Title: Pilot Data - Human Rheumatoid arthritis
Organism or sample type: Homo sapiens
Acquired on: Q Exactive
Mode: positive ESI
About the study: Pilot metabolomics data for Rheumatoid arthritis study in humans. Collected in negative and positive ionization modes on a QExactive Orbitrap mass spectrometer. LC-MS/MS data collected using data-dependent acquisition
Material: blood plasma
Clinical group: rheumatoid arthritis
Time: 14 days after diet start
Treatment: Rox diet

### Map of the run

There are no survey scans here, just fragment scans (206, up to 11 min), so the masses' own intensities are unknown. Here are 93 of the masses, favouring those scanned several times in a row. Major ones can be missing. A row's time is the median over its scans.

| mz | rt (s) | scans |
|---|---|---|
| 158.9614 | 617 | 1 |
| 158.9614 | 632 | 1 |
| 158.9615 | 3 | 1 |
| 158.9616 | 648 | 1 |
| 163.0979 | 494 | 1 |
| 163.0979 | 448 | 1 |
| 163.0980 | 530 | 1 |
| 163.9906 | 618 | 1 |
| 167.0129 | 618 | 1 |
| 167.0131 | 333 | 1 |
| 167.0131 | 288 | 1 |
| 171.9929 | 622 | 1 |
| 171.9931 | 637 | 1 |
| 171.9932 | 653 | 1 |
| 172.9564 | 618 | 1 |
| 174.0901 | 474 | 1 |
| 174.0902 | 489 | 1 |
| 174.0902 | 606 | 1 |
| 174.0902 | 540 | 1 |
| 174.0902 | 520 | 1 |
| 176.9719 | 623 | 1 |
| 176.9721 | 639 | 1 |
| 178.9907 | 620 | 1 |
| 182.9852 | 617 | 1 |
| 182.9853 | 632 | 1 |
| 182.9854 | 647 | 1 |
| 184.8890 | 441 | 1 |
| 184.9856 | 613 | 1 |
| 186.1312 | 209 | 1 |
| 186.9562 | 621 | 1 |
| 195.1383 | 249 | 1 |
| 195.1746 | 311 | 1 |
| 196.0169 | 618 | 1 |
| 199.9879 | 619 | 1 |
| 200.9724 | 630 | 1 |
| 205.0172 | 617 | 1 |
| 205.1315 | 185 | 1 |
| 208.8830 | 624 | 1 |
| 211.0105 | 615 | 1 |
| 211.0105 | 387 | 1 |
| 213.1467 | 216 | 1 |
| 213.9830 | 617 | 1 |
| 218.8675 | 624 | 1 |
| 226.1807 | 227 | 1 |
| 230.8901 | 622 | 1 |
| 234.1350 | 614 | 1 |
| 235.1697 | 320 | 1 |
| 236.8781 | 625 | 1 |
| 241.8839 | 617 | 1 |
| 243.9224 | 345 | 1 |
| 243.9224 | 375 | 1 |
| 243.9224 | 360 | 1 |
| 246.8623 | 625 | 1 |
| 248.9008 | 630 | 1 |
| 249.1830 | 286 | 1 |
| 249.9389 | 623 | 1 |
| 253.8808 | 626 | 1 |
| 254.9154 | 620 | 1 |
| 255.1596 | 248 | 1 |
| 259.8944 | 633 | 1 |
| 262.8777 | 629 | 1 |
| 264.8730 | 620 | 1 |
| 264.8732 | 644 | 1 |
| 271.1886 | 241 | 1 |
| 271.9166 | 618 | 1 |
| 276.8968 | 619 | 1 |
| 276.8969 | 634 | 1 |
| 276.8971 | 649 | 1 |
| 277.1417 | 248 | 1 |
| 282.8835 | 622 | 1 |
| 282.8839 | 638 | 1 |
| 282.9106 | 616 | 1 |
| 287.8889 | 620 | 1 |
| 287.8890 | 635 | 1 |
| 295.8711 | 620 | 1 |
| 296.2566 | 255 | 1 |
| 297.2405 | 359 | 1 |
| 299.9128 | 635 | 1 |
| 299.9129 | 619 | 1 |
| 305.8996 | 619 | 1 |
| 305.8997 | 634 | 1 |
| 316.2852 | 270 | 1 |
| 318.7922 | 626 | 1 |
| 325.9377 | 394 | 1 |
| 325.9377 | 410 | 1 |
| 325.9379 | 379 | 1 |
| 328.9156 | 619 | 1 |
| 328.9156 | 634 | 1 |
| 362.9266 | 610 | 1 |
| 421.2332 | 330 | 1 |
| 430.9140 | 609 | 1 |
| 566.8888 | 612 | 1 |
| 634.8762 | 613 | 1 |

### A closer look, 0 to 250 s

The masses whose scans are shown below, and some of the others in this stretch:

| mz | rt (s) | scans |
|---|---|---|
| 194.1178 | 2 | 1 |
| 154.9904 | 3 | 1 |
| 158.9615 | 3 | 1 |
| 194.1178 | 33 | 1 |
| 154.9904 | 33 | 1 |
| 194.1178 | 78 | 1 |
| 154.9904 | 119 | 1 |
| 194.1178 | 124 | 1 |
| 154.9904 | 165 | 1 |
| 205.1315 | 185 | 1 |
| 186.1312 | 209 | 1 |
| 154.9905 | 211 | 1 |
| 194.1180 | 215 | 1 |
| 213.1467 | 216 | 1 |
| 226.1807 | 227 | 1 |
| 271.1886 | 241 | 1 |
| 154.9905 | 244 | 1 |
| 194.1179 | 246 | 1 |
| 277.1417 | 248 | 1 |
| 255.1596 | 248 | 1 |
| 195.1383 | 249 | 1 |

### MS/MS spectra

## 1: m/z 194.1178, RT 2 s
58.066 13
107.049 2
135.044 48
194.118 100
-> [M]+ of C11H16NO2; best candidate, uncertain: (4-carboxyphenyl)methyl-trimethylazanium, C[N+](C)(C)Cc1ccc(C(=O)O)cc1.
Peaks: 58.066: C3H8N+; 107.049: C7H7O+ loss of C4H9NO; 135.044: C8H7O2+ loss of C3H9N; 194.118: precursor
Ranked candidates for C11H16NO2 [M]+: 0.58 (4-carboxyphenyl)methyl-trimethylazanium, C[N+](C)(C)Cc1ccc(C(=O)O)cc1; 0.06 (3-carboxyphenyl)methyl-trimethylazanium, C[N+](C)(C)Cc1cccc(C(=O)O)c1; 0.36 none of these

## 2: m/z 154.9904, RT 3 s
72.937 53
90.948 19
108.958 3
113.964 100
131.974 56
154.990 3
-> Reads as inorganic or metal-containing ion.

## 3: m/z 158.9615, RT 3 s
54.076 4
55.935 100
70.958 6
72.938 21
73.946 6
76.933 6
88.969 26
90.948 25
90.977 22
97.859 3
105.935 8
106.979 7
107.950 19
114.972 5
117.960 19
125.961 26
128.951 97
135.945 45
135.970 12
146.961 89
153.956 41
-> Reads as salt cluster ion.

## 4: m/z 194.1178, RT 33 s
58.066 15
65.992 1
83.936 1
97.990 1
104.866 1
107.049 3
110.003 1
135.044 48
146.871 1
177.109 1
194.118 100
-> [M]+ of C11H16NO2; best candidate, uncertain: (4-carboxyphenyl)methyl-trimethylazanium, C[N+](C)(C)Cc1ccc(C(=O)O)cc1.
Peaks: 58.066: C3H8N+; 107.049: C7H7O+ loss of C4H9NO; 135.044: C8H7O2+ loss of C3H9N; 194.118: precursor
Ranked candidates for C11H16NO2 [M]+: 0.58 (4-carboxyphenyl)methyl-trimethylazanium, C[N+](C)(C)Cc1ccc(C(=O)O)cc1; 0.06 (3-carboxyphenyl)methyl-trimethylazanium, C[N+](C)(C)Cc1cccc(C(=O)O)c1; 0.36 none of these

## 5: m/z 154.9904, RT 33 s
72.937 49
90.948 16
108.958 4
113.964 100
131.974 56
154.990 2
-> Reads as inorganic or metal-containing ion.

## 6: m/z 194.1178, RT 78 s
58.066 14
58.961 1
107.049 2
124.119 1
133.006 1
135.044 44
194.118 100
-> [M]+ of C11H16NO2; best candidate, uncertain: (4-carboxyphenyl)methyl-trimethylazanium, C[N+](C)(C)Cc1ccc(C(=O)O)cc1.
Peaks: 58.066: C3H8N+; 135.044: C8H7O2+ loss of C3H9N; 194.118: precursor
Ranked candidates for C11H16NO2 [M]+: 0.58 (4-carboxyphenyl)methyl-trimethylazanium, C[N+](C)(C)Cc1ccc(C(=O)O)cc1; 0.06 (3-carboxyphenyl)methyl-trimethylazanium, C[N+](C)(C)Cc1cccc(C(=O)O)c1; 0.36 none of these

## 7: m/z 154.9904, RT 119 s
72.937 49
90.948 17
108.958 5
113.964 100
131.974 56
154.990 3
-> Reads as inorganic or metal-containing ion.

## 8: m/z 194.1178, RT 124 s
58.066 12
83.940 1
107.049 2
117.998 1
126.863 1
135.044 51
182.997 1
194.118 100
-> [M]+ of C11H16NO2; best candidate, uncertain: (4-carboxyphenyl)methyl-trimethylazanium, C[N+](C)(C)Cc1ccc(C(=O)O)cc1.
Peaks: 58.066: C3H8N+; 135.044: C8H7O2+ loss of C3H9N; 194.118: precursor
Ranked candidates for C11H16NO2 [M]+: 0.58 (4-carboxyphenyl)methyl-trimethylazanium, C[N+](C)(C)Cc1ccc(C(=O)O)cc1; 0.06 (3-carboxyphenyl)methyl-trimethylazanium, C[N+](C)(C)Cc1cccc(C(=O)O)c1; 0.36 none of these

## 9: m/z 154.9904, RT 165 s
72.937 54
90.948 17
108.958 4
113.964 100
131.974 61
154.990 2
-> Reads as inorganic or metal-containing ion.

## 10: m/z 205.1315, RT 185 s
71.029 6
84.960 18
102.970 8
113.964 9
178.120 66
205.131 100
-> Best ion formula, uncertain: C10H18N2NaO+.
Peaks: 178.120: C9H17NNaO+ loss of HCN; 205.131: precursor

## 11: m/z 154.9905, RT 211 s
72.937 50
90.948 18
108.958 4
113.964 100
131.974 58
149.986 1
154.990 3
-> Reads as inorganic or metal-containing ion.

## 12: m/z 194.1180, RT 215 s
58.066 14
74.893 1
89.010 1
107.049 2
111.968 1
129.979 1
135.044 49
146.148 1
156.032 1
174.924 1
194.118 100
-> [M]+ of C11H16NO2; best candidate, uncertain: (4-carboxyphenyl)methyl-trimethylazanium, C[N+](C)(C)Cc1ccc(C(=O)O)cc1.
Peaks: 58.066: C3H8N+; 107.049: C7H7O+ loss of C4H9NO; 135.044: C8H7O2+ loss of C3H9N; 194.118: precursor
Ranked candidates for C11H16NO2 [M]+: 0.58 (4-carboxyphenyl)methyl-trimethylazanium, C[N+](C)(C)Cc1ccc(C(=O)O)cc1; 0.06 (3-carboxyphenyl)methyl-trimethylazanium, C[N+](C)(C)Cc1cccc(C(=O)O)c1; 0.36 none of these

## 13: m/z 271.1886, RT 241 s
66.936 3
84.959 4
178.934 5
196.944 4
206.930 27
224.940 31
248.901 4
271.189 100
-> Reads as inorganic or metal-containing ion. This scan alone may not settle the call.

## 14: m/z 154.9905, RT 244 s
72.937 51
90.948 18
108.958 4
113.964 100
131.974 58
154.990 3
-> Reads as inorganic or metal-containing ion.

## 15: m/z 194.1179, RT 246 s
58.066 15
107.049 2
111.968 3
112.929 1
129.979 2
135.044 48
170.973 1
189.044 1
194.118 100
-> [M]+ of C11H16NO2; best candidate, uncertain: (4-carboxyphenyl)methyl-trimethylazanium, C[N+](C)(C)Cc1ccc(C(=O)O)cc1.
Peaks: 58.066: C3H8N+; 135.044: C8H7O2+ loss of C3H9N; 194.118: precursor
Ranked candidates for C11H16NO2 [M]+: 0.58 (4-carboxyphenyl)methyl-trimethylazanium, C[N+](C)(C)Cc1ccc(C(=O)O)cc1; 0.06 (3-carboxyphenyl)methyl-trimethylazanium, C[N+](C)(C)Cc1cccc(C(=O)O)c1; 0.36 none of these

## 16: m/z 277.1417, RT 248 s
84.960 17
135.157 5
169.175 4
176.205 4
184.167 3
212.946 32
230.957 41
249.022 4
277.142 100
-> Ion formula C14H22NaO4+; adduct and structure open. This ion alone may not settle the call.

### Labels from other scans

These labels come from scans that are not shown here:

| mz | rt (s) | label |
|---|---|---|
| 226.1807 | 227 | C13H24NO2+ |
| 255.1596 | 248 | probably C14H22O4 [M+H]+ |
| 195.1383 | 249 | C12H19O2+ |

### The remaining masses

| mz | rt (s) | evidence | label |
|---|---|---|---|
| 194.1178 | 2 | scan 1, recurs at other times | tentatively (4-carboxyphenyl)methyl-trimethylazanium, C11H16NO2 [M]+, usually a lab contaminant (perhaps background, or a peak's tail) |
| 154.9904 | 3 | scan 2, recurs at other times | probably an inorganic or metal-containing ion (perhaps background, or a peak's tail) |
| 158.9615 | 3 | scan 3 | probably a salt cluster ion |
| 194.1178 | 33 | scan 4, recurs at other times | tentatively (4-carboxyphenyl)methyl-trimethylazanium, C11H16NO2 [M]+, usually a lab contaminant (perhaps background, or a peak's tail) |
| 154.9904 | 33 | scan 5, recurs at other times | probably an inorganic or metal-containing ion (perhaps background, or a peak's tail) |
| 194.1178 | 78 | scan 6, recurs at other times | tentatively (4-carboxyphenyl)methyl-trimethylazanium, C11H16NO2 [M]+, usually a lab contaminant (perhaps background, or a peak's tail) |
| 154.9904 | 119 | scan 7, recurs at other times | probably an inorganic or metal-containing ion (perhaps background, or a peak's tail) |
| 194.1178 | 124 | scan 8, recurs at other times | tentatively (4-carboxyphenyl)methyl-trimethylazanium, C11H16NO2 [M]+, usually a lab contaminant (perhaps background, or a peak's tail) |
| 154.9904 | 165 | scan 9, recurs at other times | probably an inorganic or metal-containing ion (perhaps background, or a peak's tail) |
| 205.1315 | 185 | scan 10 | tentatively C10H18N2NaO+ |
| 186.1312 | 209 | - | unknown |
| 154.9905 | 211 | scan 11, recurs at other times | probably an inorganic or metal-containing ion (perhaps background, or a peak's tail) |
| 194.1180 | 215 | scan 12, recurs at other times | tentatively (4-carboxyphenyl)methyl-trimethylazanium, C11H16NO2 [M]+, usually a lab contaminant (perhaps background, or a peak's tail) |
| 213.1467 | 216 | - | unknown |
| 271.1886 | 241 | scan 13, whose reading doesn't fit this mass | unknown |
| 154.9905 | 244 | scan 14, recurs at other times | probably an inorganic or metal-containing ion (perhaps background, or a peak's tail) |
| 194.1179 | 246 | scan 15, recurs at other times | tentatively (4-carboxyphenyl)methyl-trimethylazanium, C11H16NO2 [M]+, usually a lab contaminant (perhaps background, or a peak's tail) |
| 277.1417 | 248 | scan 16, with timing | probably [M+Na]+ of the molecule that gives 255.1596 (C14H22O4) |

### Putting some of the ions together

- At 248 s, 2 masses probably come from one molecule, C14H22O4: 255.1596 [M+H]+ and 277.1417 [M+Na]+.